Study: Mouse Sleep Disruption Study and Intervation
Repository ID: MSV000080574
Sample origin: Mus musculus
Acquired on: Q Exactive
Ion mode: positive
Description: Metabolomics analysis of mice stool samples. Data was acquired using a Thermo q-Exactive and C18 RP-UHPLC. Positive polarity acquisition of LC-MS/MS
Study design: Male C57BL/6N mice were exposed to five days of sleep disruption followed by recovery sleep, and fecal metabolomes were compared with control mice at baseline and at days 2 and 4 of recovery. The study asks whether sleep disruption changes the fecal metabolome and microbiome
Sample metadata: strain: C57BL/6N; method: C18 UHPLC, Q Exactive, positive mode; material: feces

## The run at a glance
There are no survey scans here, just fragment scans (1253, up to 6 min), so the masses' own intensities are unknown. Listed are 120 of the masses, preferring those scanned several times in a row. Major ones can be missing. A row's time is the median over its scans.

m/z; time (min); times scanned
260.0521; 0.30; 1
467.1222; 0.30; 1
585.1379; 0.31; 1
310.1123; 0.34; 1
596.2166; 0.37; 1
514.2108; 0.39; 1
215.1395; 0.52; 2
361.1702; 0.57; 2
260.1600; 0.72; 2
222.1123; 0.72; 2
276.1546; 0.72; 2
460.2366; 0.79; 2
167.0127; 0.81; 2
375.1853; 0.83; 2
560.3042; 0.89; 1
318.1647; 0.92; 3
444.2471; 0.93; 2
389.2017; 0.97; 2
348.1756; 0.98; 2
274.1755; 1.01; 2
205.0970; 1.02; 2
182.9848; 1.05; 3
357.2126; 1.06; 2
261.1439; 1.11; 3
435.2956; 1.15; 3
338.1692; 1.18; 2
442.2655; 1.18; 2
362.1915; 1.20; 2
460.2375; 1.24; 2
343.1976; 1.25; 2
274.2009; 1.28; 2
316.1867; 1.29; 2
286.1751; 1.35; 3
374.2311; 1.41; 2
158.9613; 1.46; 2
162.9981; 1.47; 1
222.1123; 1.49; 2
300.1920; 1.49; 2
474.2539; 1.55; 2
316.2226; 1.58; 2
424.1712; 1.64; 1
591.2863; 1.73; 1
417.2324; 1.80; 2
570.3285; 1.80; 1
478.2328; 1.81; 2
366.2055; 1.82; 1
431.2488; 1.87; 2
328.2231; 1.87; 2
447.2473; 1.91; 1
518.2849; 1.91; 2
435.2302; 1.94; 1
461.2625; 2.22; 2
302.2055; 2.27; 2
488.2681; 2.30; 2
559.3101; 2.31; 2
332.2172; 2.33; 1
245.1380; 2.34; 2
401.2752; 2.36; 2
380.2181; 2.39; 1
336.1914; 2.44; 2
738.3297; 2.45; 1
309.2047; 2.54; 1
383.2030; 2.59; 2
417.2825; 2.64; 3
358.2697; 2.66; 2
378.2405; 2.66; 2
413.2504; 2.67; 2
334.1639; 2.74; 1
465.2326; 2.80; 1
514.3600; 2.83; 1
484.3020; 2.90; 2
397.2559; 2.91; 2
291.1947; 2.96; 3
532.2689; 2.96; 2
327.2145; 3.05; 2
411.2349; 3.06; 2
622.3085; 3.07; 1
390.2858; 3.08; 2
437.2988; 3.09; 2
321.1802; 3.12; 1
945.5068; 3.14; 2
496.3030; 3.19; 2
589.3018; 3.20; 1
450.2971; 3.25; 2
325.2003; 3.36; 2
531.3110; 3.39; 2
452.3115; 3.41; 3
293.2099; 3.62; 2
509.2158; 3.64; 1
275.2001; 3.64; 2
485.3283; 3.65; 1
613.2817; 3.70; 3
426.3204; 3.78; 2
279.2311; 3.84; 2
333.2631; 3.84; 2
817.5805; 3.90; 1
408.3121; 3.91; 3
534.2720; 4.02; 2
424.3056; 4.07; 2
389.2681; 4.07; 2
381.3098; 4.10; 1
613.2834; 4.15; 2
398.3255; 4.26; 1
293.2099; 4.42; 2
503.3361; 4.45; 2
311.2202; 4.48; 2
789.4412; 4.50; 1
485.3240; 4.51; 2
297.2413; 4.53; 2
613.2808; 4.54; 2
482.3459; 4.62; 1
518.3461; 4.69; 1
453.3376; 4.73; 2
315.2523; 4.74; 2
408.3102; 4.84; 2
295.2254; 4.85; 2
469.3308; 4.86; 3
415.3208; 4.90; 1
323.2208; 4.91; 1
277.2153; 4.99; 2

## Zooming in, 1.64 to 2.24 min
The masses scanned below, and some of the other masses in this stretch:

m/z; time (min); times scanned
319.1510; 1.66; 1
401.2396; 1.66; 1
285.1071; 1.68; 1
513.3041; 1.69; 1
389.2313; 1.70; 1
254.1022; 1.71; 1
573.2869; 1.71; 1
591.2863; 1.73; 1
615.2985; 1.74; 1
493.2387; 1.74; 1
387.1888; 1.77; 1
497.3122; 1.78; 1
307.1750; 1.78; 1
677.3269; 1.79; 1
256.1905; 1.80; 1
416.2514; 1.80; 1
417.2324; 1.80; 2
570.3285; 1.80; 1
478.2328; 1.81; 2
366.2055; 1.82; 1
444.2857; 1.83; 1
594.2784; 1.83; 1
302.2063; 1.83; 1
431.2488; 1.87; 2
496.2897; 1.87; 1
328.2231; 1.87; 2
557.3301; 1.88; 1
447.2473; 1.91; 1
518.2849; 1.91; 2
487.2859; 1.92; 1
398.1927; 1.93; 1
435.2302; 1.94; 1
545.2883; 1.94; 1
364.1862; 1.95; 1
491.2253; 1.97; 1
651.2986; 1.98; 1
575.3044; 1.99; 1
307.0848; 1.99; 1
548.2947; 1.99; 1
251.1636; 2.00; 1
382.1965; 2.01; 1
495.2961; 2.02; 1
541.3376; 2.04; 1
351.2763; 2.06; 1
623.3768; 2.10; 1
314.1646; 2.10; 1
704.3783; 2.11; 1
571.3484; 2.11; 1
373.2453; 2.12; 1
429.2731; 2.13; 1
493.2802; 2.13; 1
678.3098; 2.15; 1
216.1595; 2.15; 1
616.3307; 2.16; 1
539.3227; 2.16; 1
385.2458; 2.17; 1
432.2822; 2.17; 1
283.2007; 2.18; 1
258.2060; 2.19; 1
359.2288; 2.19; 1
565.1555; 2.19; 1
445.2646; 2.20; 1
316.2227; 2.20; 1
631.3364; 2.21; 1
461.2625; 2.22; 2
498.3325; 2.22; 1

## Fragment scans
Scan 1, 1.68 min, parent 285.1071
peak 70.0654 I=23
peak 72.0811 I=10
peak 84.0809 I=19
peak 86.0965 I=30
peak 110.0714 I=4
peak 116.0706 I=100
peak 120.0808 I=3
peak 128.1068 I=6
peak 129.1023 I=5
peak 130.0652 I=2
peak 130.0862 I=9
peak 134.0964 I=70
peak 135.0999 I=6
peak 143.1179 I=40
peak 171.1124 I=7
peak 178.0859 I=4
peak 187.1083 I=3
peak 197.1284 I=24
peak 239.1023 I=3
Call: Best formula C12H16N2O6 as [M+H]+; not identified further.
Assigned peaks: 197.1284 = C10H17N2O2+ | 178.0859 = C10H12NO2+ | 171.1124 = C8H15N2O2+ | 134.0964 = C9H12N+ | 130.0862 = C6H12NO2+ | 129.1023 = C6H13N2O+ | 128.1068 = C7H14NO+ | 116.0706 = C5H10NO2+ | 86.0965 = C5H12N+ | 84.0809 = C5H10N+ | 72.0811 = C4H10N+ | 70.0654 = C4H8N+

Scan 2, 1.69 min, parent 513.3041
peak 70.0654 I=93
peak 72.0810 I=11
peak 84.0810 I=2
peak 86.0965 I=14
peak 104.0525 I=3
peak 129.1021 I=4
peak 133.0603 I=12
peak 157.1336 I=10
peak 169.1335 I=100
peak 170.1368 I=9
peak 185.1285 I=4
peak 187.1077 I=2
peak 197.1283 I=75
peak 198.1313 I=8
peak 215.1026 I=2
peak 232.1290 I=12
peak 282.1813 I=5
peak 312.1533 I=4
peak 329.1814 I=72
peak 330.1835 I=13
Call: C23H41N6O7+; most likely C23H40N6O7 as [M+H]+. No structure assigned. Likely class: Polypeptides.
Assigned peaks: 329.1814 = C14H25N4O5+ | 282.1813 = C14H24N3O3+ | 232.1290 = C9H18N3O4+ | 197.1283 = C10H17N2O2+ | 185.1285 = C9H17N2O2+ | 169.1335 = C9H17N2O+ | 157.1336 = C8H17N2O+ | 133.0603 = C4H9N2O3+ | 86.0965 = C5H12N+ | 72.0810 = C4H10N+ | 70.0654 = C4H8N+
Possible structures for C23H40N6O7 [M+H]+ (probability): 8% CCC(C)C(NC(=O)C(C)N)C(=O)N1CCCC1C(=O)NC(C(=O)NC(CC(N)=O)C(=O)O)C(C)C (in silico) | 4% CC(C)CC(NC(=O)C(C)N)C(=O)N1CCCC1C(=O)NC(C(=O)NC(CC(N)=O)C(=O)O)C(C)C (in silico) | 88% not listed

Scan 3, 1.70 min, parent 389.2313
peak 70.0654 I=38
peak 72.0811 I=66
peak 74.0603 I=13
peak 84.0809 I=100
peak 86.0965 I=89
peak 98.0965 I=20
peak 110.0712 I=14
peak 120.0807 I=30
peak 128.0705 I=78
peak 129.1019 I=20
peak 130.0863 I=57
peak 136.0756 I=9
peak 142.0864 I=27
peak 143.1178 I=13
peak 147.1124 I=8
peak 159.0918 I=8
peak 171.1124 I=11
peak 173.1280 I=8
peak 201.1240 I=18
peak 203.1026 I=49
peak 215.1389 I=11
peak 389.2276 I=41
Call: Low-mass fragments fit 159.0918 C10H11N2+, 147.1124 C6H15N2O2+, 142.0864 C7H12NO2+, 130.0863 C6H12NO2+, 120.0807 C8H10N+, 98.0965 C6H12N+, 86.0965 C5H12N+, 84.0809 C5H10N+, 74.0603 C3H8NO+, 72.0811 C4H10N+, 70.0654 C4H8N+. Possible markers: 120.0807 (phenylalanine immonium), 86.0965 (leucine or isoleucine immonium), 84.0809 (lysine or pipecolate immonium).

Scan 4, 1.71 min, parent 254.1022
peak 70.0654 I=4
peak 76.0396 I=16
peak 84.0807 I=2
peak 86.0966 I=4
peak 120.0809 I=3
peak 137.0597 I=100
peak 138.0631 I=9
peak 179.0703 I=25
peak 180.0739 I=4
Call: C12H16NO5+; most likely C12H15NO5 as [M+H]+. No structure assigned. Likely class: Carboxylic acids and derivatives.
Assigned peaks: 179.0703 = C10H11O3+ | 137.0597 = C8H9O2+ | 86.0966 = C5H12N+ | 76.0396 = C2H6NO2+
Possible structures for C12H15NO5 [M+H]+ (probability): 15% 2-[3-(4-hydroxy-3-methoxyphenyl)propanoylamino]acetic acid, COc1cc(CCC(=O)NCC(=O)O)ccc1O (in silico) | 85% not listed

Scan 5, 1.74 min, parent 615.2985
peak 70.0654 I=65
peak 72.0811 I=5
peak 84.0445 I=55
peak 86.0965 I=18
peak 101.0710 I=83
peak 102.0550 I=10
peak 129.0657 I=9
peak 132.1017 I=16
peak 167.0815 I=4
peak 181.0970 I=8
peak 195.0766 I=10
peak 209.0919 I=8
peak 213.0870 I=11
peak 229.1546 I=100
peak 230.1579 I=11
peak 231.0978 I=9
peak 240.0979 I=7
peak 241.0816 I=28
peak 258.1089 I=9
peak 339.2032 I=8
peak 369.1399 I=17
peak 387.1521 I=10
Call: C26H43N6O11+; most likely C26H42N6O11 as [M+H]+. No structure assigned.
Assigned peaks: 339.2032 = C16H27N4O4+ | 258.1089 = C10H16N3O5+ | 240.0979 = C10H14N3O4+ | 229.1546 = C11H21N2O3+ | 209.0919 = C10H13N2O3+ | 195.0766 = C9H11N2O3+ | 181.0970 = C9H13N2O2+ | 167.0815 = C8H11N2O2+ | 132.1017 = C6H14NO2+ | 129.0657 = C5H9N2O2+ | 102.0550 = C4H8NO2+ | 101.0710 = C4H9N2O+ | 86.0965 = C5H12N+ | 84.0445 = C4H6NO+ | 72.0811 = C4H10N+ | 70.0654 = C4H8N+

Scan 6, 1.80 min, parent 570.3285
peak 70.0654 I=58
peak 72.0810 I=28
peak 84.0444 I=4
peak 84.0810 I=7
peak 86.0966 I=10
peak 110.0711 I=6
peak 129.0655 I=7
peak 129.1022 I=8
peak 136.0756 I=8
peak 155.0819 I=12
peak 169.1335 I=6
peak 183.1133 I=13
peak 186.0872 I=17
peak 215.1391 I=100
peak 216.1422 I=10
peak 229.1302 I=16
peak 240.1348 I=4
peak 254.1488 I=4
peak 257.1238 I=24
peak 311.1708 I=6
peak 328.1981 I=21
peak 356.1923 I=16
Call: C25H44N7O8+; most likely C25H43N7O8 as [M+H]+. No structure assigned. Likely class: Polypeptides.
Assigned peaks: 356.1923 = C15H26N5O5+ | 229.1302 = C9H17N4O3+ | 215.1391 = C10H19N2O3+ | 186.0872 = C7H12N3O3+ | 183.1133 = C9H15N2O2+ | 169.1335 = C9H17N2O+ | 155.0819 = C7H11N2O2+ | 136.0756 = C8H10NO+ | 129.1022 = C6H13N2O+ | 129.0655 = C5H9N2O2+ | 110.0711 = C5H8N3+ | 86.0966 = C5H12N+ | 84.0810 = C5H10N+ | 72.0810 = C4H10N+ | 70.0654 = C4H8N+
Possible structures for C25H43N7O8 [M+H]+ (probability): 7% CC(N)C(=O)NCC(=O)NCC(=O)NC(C)C(=O)NC(C(=O)N1CCCC1C(=O)NC(C(=O)O)C(C)C)C(C)C (in silico) | 3% CC(NC(=O)CN)C(=O)NCC(=O)NC(C)C(=O)NC(C(=O)N1CCCC1C(=O)NC(C(=O)O)C(C)C)C(C)C (in silico) | 90% not listed

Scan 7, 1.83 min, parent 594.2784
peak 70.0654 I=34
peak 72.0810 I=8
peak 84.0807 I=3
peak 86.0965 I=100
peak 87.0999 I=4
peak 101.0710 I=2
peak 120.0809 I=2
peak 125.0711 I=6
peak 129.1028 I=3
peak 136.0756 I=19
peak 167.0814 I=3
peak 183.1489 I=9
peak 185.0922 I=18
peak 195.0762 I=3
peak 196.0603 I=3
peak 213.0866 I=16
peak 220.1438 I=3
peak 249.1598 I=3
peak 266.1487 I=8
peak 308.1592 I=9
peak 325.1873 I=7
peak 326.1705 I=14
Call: C27H40N5O10+; most likely C27H39N5O10 as [M+H]+. No structure assigned. Likely class: Polypeptides.
Assigned peaks: 326.1705 = C15H24N3O5+ | 308.1592 = C15H22N3O4+ | 266.1487 = C13H20N3O3+ | 213.0866 = C9H13N2O4+ | 185.0922 = C8H13N2O3+ | 183.1489 = C10H19N2O+ | 136.0756 = C8H10NO+ | 125.0711 = C6H9N2O+ | 86.0965 = C5H12N+ | 72.0810 = C4H10N+ | 70.0654 = C4H8N+
Possible structures for C27H39N5O10 [M+H]+ (probability): 19% CCC(C)C(NC(=O)C1CCCN1C(=O)C(N)CC(=O)O)C(=O)NC(Cc1ccc(O)cc1)C(=O)NC(CO)C(=O)O (in silico) | 81% not listed

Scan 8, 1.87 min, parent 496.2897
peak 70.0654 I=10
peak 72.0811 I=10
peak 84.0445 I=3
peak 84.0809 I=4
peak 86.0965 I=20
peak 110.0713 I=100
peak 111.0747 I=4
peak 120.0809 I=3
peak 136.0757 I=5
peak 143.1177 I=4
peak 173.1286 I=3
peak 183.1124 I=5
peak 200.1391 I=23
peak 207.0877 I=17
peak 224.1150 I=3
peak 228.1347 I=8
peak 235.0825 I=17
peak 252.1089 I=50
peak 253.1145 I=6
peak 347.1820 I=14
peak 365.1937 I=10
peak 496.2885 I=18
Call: C22H38N7O6+; most likely C22H37N7O6 as [M+H]+. No structure assigned. Likely class: Polypeptides.
Assigned peaks: 496.2885 = C22H38N7O6+ precursor | 347.1820 = C16H23N6O3+ | 252.1089 = C10H14N5O3+ | 235.0825 = C10H11N4O3+ | 228.1347 = C10H18N3O3+ | 207.0877 = C9H11N4O2+ | 200.1391 = C9H18N3O2+ | 183.1124 = C9H15N2O2+ | 136.0757 = C8H10NO+ | 110.0713 = C5H8N3+ | 86.0965 = C5H12N+ | 84.0809 = C5H10N+ | 72.0811 = C4H10N+ | 70.0654 = C4H8N+

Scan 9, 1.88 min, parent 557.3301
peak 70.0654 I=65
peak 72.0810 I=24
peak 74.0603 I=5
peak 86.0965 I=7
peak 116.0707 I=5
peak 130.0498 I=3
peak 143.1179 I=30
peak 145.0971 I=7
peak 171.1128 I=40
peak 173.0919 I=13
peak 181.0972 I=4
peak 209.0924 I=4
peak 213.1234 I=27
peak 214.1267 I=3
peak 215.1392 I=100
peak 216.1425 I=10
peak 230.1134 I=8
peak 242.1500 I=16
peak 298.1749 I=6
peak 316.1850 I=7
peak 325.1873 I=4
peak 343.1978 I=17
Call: C25H45N6O8+; most likely C25H44N6O8 as [M+H]+. No structure assigned.
Assigned peaks: 343.1978 = C15H27N4O5+ | 298.1749 = C14H24N3O4+ | 242.1500 = C11H20N3O3+ | 230.1134 = C9H16N3O4+ | 215.1392 = C10H19N2O3+ | 213.1234 = C10H17N2O3+ | 209.0924 = C10H13N2O3+ | 173.0919 = C7H13N2O3+ | 171.1128 = C8H15N2O2+ | 145.0971 = C6H13N2O2+ | 143.1179 = C7H15N2O+ | 116.0707 = C5H10NO2+ | 86.0965 = C5H12N+ | 74.0603 = C3H8NO+ | 72.0810 = C4H10N+ | 70.0654 = C4H8N+

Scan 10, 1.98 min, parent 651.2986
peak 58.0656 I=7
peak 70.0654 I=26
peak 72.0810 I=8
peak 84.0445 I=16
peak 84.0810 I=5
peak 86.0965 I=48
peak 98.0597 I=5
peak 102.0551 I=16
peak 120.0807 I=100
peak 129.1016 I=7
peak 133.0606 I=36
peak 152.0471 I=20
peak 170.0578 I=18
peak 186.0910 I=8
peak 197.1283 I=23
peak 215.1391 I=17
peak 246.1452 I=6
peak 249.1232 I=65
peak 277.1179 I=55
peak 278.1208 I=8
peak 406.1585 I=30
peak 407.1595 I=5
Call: C29H43N6O11+; most likely C29H42N6O11 as [M+H]+. No structure assigned. Likely class: Carboxylic acids and derivatives.
Assigned peaks: 249.1232 = C13H17N2O3+ | 246.1452 = C10H20N3O4+ | 215.1391 = C10H19N2O3+ | 197.1283 = C10H17N2O2+ | 186.0910 = C12H12NO+ | 152.0471 = C8H8O3+• | 133.0606 = C4H9N2O3+ | 129.1016 = C6H13N2O+ | 120.0807 = C8H10N+ | 102.0551 = C4H8NO2+ | 98.0597 = C5H8NO+ | 86.0965 = C5H12N+ | 84.0810 = C5H10N+ | 84.0445 = C4H6NO+ | 72.0810 = C4H10N+ | 70.0654 = C4H8N+ | 58.0656 = C3H8N+

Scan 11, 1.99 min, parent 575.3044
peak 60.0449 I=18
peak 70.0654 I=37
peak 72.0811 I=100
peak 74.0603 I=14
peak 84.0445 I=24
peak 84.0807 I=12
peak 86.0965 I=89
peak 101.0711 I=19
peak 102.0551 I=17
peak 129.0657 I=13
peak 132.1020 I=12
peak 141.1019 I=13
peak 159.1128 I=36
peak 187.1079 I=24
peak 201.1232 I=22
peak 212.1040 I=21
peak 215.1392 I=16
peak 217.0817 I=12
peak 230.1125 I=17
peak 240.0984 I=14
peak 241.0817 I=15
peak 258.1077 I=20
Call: C24H43N6O10+; most likely C24H42N6O10 as [M+H]+. No structure assigned. Likely class: Carboxylic acids and derivatives.
Assigned peaks: 258.1077 = C10H16N3O5+ | 240.0984 = C10H14N3O4+ | 230.1125 = C9H16N3O4+ | 215.1392 = C10H19N2O3+ | 201.1232 = C9H17N2O3+ | 187.1079 = C8H15N2O3+ | 159.1128 = C7H15N2O2+ | 141.1019 = C7H13N2O+ | 132.1020 = C6H14NO2+ | 129.0657 = C5H9N2O2+ | 102.0551 = C4H8NO2+ | 101.0711 = C4H9N2O+ | 86.0965 = C5H12N+ | 84.0807 = C5H10N+ | 84.0445 = C4H6NO+ | 74.0603 = C3H8NO+ | 72.0811 = C4H10N+ | 70.0654 = C4H8N+ | 60.0449 = C2H6NO+

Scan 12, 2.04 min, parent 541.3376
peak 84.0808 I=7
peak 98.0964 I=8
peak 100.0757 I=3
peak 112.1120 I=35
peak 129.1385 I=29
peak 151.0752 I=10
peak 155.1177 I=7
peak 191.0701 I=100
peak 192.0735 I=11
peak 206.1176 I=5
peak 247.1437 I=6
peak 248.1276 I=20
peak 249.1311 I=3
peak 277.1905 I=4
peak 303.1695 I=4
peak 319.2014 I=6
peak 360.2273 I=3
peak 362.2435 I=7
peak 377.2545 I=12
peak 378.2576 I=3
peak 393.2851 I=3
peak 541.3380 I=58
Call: C30H45N4O5+; most likely C30H44N4O5 as [M+H]+. No structure assigned.
Assigned peaks: 541.3380 = C30H45N4O5+ precursor | 377.2545 = C20H33N4O3+ | 362.2435 = C20H32N3O3+ | 319.2014 = C18H27N2O3+ | 303.1695 = C17H23N2O3+ | 277.1905 = C16H25N2O2+ | 248.1276 = C14H18NO3+ | 247.1437 = C14H19N2O2+ | 206.1176 = C12H16NO2+ | 191.0701 = C11H11O3+ | 155.1177 = C8H15N2O+ | 151.0752 = C9H11O2+ | 129.1385 = C7H17N2+ | 112.1120 = C7H14N+ | 98.0964 = C6H12N+ | 84.0808 = C5H10N+

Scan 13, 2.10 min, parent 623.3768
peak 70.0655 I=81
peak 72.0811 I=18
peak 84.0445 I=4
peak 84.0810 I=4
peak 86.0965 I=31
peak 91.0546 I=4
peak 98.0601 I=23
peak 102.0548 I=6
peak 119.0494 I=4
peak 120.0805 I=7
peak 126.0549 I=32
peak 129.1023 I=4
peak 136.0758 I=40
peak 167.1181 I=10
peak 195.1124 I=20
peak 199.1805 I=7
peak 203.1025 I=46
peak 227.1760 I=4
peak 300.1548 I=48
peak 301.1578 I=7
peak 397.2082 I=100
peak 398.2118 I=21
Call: C30H51N6O8+; most likely C30H50N6O8 as [M+H]+. No structure assigned. Likely class: Polypeptides.
Assigned peaks: 397.2082 = C18H29N4O6+ | 300.1548 = C13H22N3O5+ | 203.1025 = C8H15N2O4+ | 199.1805 = C11H23N2O+ | 195.1124 = C10H15N2O2+ | 167.1181 = C9H15N2O+ | 136.0758 = C8H10NO+ | 126.0549 = C6H8NO2+ | 120.0805 = C8H10N+ | 102.0548 = C4H8NO2+ | 98.0601 = C5H8NO+ | 91.0546 = C7H7+ | 86.0965 = C5H12N+ | 72.0811 = C4H10N+ | 70.0655 = C4H8N+

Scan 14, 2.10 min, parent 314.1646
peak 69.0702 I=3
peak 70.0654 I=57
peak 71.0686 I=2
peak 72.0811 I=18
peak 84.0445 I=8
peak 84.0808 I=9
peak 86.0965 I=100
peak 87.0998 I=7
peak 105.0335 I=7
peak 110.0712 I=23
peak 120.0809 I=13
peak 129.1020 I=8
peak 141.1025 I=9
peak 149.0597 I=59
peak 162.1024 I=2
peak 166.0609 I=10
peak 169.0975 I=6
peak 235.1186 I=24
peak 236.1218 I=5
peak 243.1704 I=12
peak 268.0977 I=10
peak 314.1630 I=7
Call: Low-mass fragments fit 141.1025 C7H13N2O+, 120.0809 C8H10N+, 86.0965 C5H12N+, 84.0808 C5H10N+, 84.0445 C4H6NO+, 72.0811 C4H10N+, 70.0654 C4H8N+. Possible markers: 86.0965 (leucine or isoleucine immonium), 70.0654 (proline immonium). Candidate ion formulas, none certain: C13H24N5O2S+ 0.08.

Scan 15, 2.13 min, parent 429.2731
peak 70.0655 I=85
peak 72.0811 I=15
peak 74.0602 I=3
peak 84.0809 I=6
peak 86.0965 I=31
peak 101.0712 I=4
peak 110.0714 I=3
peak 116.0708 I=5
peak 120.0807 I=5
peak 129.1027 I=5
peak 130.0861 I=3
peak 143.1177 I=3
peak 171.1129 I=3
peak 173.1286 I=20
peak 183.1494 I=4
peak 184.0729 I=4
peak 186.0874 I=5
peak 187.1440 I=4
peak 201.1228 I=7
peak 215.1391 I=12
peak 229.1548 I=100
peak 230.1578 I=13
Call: C20H37N4O6+; most likely C20H36N4O6 as [M+H]+. No structure assigned.
Assigned peaks: 229.1548 = C11H21N2O3+ | 215.1391 = C10H19N2O3+ | 201.1228 = C9H17N2O3+ | 187.1440 = C9H19N2O2+ | 186.0874 = C7H12N3O3+ | 183.1494 = C10H19N2O+ | 173.1286 = C8H17N2O2+ | 129.1027 = C6H13N2O+ | 120.0807 = C8H10N+ | 116.0708 = C5H10NO2+ | 86.0965 = C5H12N+ | 84.0809 = C5H10N+ | 72.0811 = C4H10N+ | 70.0655 = C4H8N+
Possible structures for C20H36N4O6 [M+H]+ (probability): 9% CCC(C)C(NC(=O)C1CCCN1C(=O)C(NC(=O)C(N)C(C)O)C(C)C)C(=O)O (in silico) | 3% CC(C)CC(NC(=O)C1CCCN1C(=O)C(NC(=O)C(N)C(C)O)C(C)C)C(=O)O (in silico) | 88% not listed

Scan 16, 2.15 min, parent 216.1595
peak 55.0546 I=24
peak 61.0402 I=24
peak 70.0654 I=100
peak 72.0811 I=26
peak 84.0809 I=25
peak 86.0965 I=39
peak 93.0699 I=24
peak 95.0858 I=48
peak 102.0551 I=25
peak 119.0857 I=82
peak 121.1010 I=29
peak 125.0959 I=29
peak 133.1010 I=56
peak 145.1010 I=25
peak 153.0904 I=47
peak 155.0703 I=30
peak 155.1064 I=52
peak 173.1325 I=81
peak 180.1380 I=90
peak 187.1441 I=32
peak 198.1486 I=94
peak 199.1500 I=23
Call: Ion formula probably C11H22NO3+.
Assigned peaks: 198.1486 = C11H20NO2+ | 180.1380 = C11H18NO+ | 155.1064 = C9H15O2+ | 153.0904 = C9H13O2+ | 145.1010 = C11H13+ | 133.1010 = C10H13+ | 125.0959 = C8H13O+ | 121.1010 = C9H13+ | 119.0857 = C9H11+ | 102.0551 = C4H8NO2+ | 95.0858 = C7H11+ | 93.0699 = C7H9+ | 86.0965 = C5H12N+ | 84.0809 = C5H10N+ | 72.0811 = C4H10N+ | 70.0654 = C4H8N+ | 55.0546 = C4H7+

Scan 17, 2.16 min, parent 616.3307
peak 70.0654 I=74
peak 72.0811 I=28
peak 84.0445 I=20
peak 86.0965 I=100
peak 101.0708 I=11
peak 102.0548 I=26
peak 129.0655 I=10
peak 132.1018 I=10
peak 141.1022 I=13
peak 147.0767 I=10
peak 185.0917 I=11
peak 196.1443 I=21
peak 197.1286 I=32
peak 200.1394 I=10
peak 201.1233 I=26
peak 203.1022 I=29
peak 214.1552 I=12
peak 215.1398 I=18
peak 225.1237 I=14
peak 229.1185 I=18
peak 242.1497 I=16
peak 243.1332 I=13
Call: C26H46N7O10+; most likely C26H45N7O10 as [M+H]+. No structure assigned.
Assigned peaks: 243.1332 = C11H19N2O4+ | 242.1497 = C11H20N3O3+ | 225.1237 = C11H17N2O3+ | 215.1398 = C10H19N2O3+ | 214.1552 = C10H20N3O2+ | 203.1022 = C8H15N2O4+ | 201.1233 = C9H17N2O3+ | 200.1394 = C9H18N3O2+ | 197.1286 = C10H17N2O2+ | 196.1443 = C10H18N3O+ | 185.0917 = C8H13N2O3+ | 147.0767 = C5H11N2O3+ | 141.1022 = C7H13N2O+ | 132.1018 = C6H14NO2+ | 129.0655 = C5H9N2O2+ | 102.0548 = C4H8NO2+ | 101.0708 = C4H9N2O+ | 86.0965 = C5H12N+ | 84.0445 = C4H6NO+ | 72.0811 = C4H10N+ | 70.0654 = C4H8N+

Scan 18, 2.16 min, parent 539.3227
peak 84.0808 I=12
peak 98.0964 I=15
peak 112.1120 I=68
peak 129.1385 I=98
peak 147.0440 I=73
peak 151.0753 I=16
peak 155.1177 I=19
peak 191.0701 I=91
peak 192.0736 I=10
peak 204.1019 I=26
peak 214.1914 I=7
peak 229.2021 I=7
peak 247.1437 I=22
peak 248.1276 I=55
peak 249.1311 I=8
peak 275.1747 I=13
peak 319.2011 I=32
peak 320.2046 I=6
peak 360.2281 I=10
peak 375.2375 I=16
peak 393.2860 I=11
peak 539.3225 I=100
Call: C30H43N4O5+; most likely C30H42N4O5 as [M+H]+. No structure assigned.
Assigned peaks: 539.3225 = C30H43N4O5+ precursor | 393.2860 = C21H37N4O3+ | 375.2375 = C20H31N4O3+ | 360.2281 = C20H30N3O3+ | 319.2011 = C18H27N2O3+ | 275.1747 = C16H23N2O2+ | 248.1276 = C14H18NO3+ | 247.1437 = C14H19N2O2+ | 229.2021 = C11H25N4O+ | 214.1914 = C11H24N3O+ | 204.1019 = C12H14NO2+ | 191.0701 = C11H11O3+ | 155.1177 = C8H15N2O+ | 151.0753 = C9H11O2+ | 147.0440 = C9H7O2+ | 129.1385 = C7H17N2+ | 112.1120 = C7H14N+ | 98.0964 = C6H12N+ | 84.0808 = C5H10N+
Possible structures for C30H42N4O5 [M+H]+ (probability): 13% COc1ccc(C=CC(=O)N2CCCCNCCCNC(c3ccc(O)cc3)CC(=O)NCCC2)cc1OC (in silico) | 87% not listed

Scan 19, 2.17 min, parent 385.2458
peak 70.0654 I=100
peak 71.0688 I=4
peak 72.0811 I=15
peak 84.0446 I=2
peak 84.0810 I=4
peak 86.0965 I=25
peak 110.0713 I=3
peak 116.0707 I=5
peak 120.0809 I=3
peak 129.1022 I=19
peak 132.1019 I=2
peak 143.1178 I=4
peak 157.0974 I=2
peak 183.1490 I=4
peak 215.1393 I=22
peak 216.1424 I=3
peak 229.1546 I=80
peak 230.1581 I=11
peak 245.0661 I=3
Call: C18H33N4O5+; most likely C18H32N4O5 as [M+H]+. No structure assigned. Likely class: Polypeptides.
Assigned peaks: 229.1546 = C11H21N2O3+ | 215.1393 = C10H19N2O3+ | 183.1490 = C10H19N2O+ | 143.1178 = C7H15N2O+ | 129.1022 = C6H13N2O+ | 116.0707 = C5H10NO2+ | 86.0965 = C5H12N+ | 72.0811 = C4H10N+ | 70.0654 = C4H8N+
Possible structures for C18H32N4O5 [M+H]+ (probability): 4% CC(C)CC(NC(=O)C1CCCN1C(=O)CNC(=O)C(N)C(C)C)C(=O)O (in silico) | 4% CCC(C)C(NC(=O)C1CCCN1C(=O)CNC(=O)C(N)C(C)C)C(=O)O (in silico) | 3% CCC(C)C(NC(=O)C1CCCN1C(=O)C(NC(=O)CN)C(C)C)C(=O)O (in silico) | 89% not listed

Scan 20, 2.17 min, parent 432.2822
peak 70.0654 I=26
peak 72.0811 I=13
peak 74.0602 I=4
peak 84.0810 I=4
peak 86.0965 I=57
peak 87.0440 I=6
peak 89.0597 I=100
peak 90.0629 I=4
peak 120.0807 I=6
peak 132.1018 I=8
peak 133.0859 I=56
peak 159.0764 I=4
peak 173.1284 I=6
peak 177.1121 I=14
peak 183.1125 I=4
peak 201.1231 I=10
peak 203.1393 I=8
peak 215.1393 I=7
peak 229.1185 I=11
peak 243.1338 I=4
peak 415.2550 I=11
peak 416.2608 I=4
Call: The ion is C18H42NO10+. Likely class: Organooxygen compounds.
Assigned peaks: 415.2550 = C18H39O10+ | 177.1121 = C8H17O4+ | 133.0859 = C6H13O3+ | 89.0597 = C4H9O2+ | 87.0440 = C4H7O2+

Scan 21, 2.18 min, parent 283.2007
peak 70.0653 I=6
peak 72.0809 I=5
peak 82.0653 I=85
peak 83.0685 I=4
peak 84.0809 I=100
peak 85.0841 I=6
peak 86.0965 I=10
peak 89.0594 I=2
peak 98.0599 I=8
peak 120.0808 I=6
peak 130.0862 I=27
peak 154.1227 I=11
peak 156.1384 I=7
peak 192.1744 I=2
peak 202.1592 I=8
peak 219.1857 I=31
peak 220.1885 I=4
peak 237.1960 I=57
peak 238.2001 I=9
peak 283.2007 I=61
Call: The ion is C15H27N2O3+. Likely class: Carboxylic acids and derivatives.
Assigned peaks: 283.2007 = C15H27N2O3+ precursor | 237.1960 = C14H25N2O+ | 219.1857 = C14H23N2+ | 202.1592 = C14H20N+ | 156.1384 = C9H18NO+ | 154.1227 = C9H16NO+ | 130.0862 = C6H12NO2+ | 120.0808 = C8H10N+ | 98.0599 = C5H8NO+ | 86.0965 = C5H12N+ | 84.0809 = C5H10N+ | 82.0653 = C5H8N+ | 72.0809 = C4H10N+ | 70.0653 = C4H8N+

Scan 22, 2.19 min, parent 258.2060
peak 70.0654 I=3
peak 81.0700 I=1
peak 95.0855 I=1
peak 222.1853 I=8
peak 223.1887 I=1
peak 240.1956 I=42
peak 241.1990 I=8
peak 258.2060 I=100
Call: C14H28NO3+; most likely C14H27NO3 as [M+H]+. No structure assigned.
Assigned peaks: 258.2060 = C14H28NO3+ precursor | 240.1956 = C14H26NO2+ | 222.1853 = C14H24NO+ | 70.0654 = C4H8N+
Possible structures for C14H27NO3 [M+H]+ (probability): 21% CC1NC(CCCCCCCC(=O)O)CCC1O | 79% not listed

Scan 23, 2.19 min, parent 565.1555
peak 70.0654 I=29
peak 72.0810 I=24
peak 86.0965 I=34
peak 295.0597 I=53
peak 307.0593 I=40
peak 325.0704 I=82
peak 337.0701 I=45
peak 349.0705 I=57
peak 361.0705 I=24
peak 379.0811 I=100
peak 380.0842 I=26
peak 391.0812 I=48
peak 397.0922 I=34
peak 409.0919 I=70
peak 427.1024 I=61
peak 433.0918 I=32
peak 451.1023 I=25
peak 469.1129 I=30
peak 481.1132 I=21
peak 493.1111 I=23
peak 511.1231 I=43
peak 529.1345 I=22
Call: Level 2: Isoschaftoside | C26H28O14 | [M+H]+ | O=c1cc(-c2ccc(O)cc2)oc2c(C3OC(CO)C(O)C(O)C3O)c(O)c(C3OCC(O)C(O)C3O)c(O)c12. Belongs to Flavonoids.
Assigned peaks: 529.1345 = C26H25O12+ | 511.1231 = C26H23O11+ | 493.1111 = C26H21O10+ | 481.1132 = C25H21O10+ | 469.1129 = C24H21O10+ | 451.1023 = C24H19O9+ | 433.0918 = C24H17O8+ | 427.1024 = C22H19O9+ | 397.0922 = C21H17O8+ | 337.0701 = C19H13O6+ | 325.0704 = C18H13O6+ | 307.0593 = C18H11O5+ | 295.0597 = C17H11O5+

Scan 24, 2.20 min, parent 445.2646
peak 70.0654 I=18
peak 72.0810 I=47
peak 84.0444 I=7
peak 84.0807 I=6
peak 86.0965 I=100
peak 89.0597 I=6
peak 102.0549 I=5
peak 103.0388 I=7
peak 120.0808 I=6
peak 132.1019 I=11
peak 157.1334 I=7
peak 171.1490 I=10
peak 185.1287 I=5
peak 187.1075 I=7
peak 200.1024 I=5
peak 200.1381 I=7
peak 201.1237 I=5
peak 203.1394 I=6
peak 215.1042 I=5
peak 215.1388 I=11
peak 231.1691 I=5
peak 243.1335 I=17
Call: C20H37N4O7+; most likely C20H36N4O7 as [M+H]+. No structure assigned.
Assigned peaks: 243.1335 = C11H19N2O4+ | 231.1691 = C11H23N2O3+ | 215.1388 = C10H19N2O3+ | 203.1394 = C9H19N2O3+ | 201.1237 = C9H17N2O3+ | 200.1381 = C9H18N3O2+ | 200.1024 = C8H14N3O3+ | 187.1075 = C8H15N2O3+ | 185.1287 = C9H17N2O2+ | 171.1490 = C9H19N2O+ | 157.1334 = C8H17N2O+ | 132.1019 = C6H14NO2+ | 120.0808 = C8H10N+ | 103.0388 = C4H7O3+ | 102.0549 = C4H8NO2+ | 89.0597 = C4H9O2+ | 86.0965 = C5H12N+ | 84.0807 = C5H10N+ | 84.0444 = C4H6NO+ | 72.0810 = C4H10N+ | 70.0654 = C4H8N+
Possible structures for C20H36N4O7 [M+H]+ (probability): 10% CCC(C)C(NC(=O)C(C)NC(=O)C(CCC(=O)O)NC(=O)C(N)CC(C)C)C(=O)O (in silico) | 90% not listed

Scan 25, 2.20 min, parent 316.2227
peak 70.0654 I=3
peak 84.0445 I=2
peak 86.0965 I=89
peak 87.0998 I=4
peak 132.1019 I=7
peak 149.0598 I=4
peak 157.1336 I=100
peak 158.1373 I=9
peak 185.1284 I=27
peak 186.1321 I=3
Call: C15H30N3O4+; most likely C15H29N3O4 as [M+H]+. No structure assigned.
Assigned peaks: 185.1284 = C9H17N2O2+ | 157.1336 = C8H17N2O+ | 149.0598 = C9H9O2+ | 132.1019 = C6H14NO2+ | 86.0965 = C5H12N+
Possible structures for C15H29N3O4 [M+H]+ (probability): 8% Ala-Ile-Ile, CCC(C)C(NC(=O)C(NC(=O)C(C)N)C(C)CC)C(=O)O | 6% Ala-Ile-Leu, CCC(C)C(NC(=O)C(C)N)C(=O)NC(CC(C)C)C(=O)O | 5% Ala-Leu-Ile, CCC(C)C(NC(=O)C(CC(C)C)NC(=O)C(C)N)C(=O)O | 3% Ala-Leu-Leu, CC(C)CC(NC(=O)C(CC(C)C)NC(=O)C(C)N)C(=O)O | 78% not listed

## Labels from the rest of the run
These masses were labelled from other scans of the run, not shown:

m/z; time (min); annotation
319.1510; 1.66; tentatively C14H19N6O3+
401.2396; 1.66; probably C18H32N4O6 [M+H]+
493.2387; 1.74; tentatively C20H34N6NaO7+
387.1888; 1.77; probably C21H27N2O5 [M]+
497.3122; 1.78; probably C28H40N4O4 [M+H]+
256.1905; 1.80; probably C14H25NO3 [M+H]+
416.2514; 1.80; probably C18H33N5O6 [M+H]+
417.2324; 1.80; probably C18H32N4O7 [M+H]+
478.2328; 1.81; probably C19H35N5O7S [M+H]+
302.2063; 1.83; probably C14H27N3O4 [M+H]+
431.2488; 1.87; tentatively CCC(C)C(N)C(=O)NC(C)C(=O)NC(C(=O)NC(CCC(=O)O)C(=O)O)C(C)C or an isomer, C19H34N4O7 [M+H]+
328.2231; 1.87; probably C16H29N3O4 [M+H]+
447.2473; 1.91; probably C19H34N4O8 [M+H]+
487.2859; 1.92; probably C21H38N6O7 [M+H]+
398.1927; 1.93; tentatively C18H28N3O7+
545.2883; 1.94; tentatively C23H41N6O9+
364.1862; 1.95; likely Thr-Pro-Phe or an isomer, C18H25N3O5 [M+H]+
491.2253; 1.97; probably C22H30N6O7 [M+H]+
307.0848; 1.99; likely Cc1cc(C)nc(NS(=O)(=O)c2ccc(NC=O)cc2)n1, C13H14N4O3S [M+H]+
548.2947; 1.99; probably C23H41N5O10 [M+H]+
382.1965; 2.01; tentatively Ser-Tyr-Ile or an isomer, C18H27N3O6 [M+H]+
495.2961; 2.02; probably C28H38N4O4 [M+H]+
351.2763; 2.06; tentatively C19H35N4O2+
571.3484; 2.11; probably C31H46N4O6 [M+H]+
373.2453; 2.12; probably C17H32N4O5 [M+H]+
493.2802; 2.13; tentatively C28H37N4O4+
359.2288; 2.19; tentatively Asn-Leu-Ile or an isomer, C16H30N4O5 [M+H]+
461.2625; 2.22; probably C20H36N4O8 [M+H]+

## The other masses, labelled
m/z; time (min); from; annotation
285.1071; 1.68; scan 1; probably C12H16N2O6 [M+H]+
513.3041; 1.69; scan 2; probably C23H40N6O7 [M+H]+
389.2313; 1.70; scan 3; not assigned
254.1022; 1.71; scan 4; probably C12H15NO5 [M+H]+
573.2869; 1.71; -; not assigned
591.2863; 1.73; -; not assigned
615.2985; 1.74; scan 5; probably C26H42N6O11 [M+H]+
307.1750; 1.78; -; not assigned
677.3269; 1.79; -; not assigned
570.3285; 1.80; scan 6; probably C25H43N7O8 [M+H]+
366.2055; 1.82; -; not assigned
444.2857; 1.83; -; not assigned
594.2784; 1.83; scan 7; probably C27H39N5O10 [M+H]+
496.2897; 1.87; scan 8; probably C22H37N7O6 [M+H]+
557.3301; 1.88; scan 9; probably C25H44N6O8 [M+H]+
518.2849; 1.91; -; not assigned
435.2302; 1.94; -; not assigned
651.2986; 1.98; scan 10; probably C29H42N6O11 [M+H]+
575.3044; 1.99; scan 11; probably C24H42N6O10 [M+H]+
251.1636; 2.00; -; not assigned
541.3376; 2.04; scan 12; probably C30H44N4O5 [M+H]+
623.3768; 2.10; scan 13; probably C30H50N6O8 [M+H]+
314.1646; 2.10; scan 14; not assigned
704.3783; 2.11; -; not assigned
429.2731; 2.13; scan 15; probably C20H36N4O6 [M+H]+
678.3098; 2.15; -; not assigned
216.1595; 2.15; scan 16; tentatively C11H22NO3+
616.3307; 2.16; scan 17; probably C26H45N7O10 [M+H]+
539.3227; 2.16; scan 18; probably C30H42N4O5 [M+H]+
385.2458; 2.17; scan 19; probably C18H32N4O5 [M+H]+
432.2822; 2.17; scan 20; C18H42NO10+
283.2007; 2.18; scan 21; C15H27N2O3+
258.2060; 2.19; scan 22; probably C14H27NO3 [M+H]+
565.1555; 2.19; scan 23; putatively Isoschaftoside, C26H28O14 [M+H]+
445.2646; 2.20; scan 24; probably C20H36N4O7 [M+H]+
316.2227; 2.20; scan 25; probably C15H29N3O4 [M+H]+
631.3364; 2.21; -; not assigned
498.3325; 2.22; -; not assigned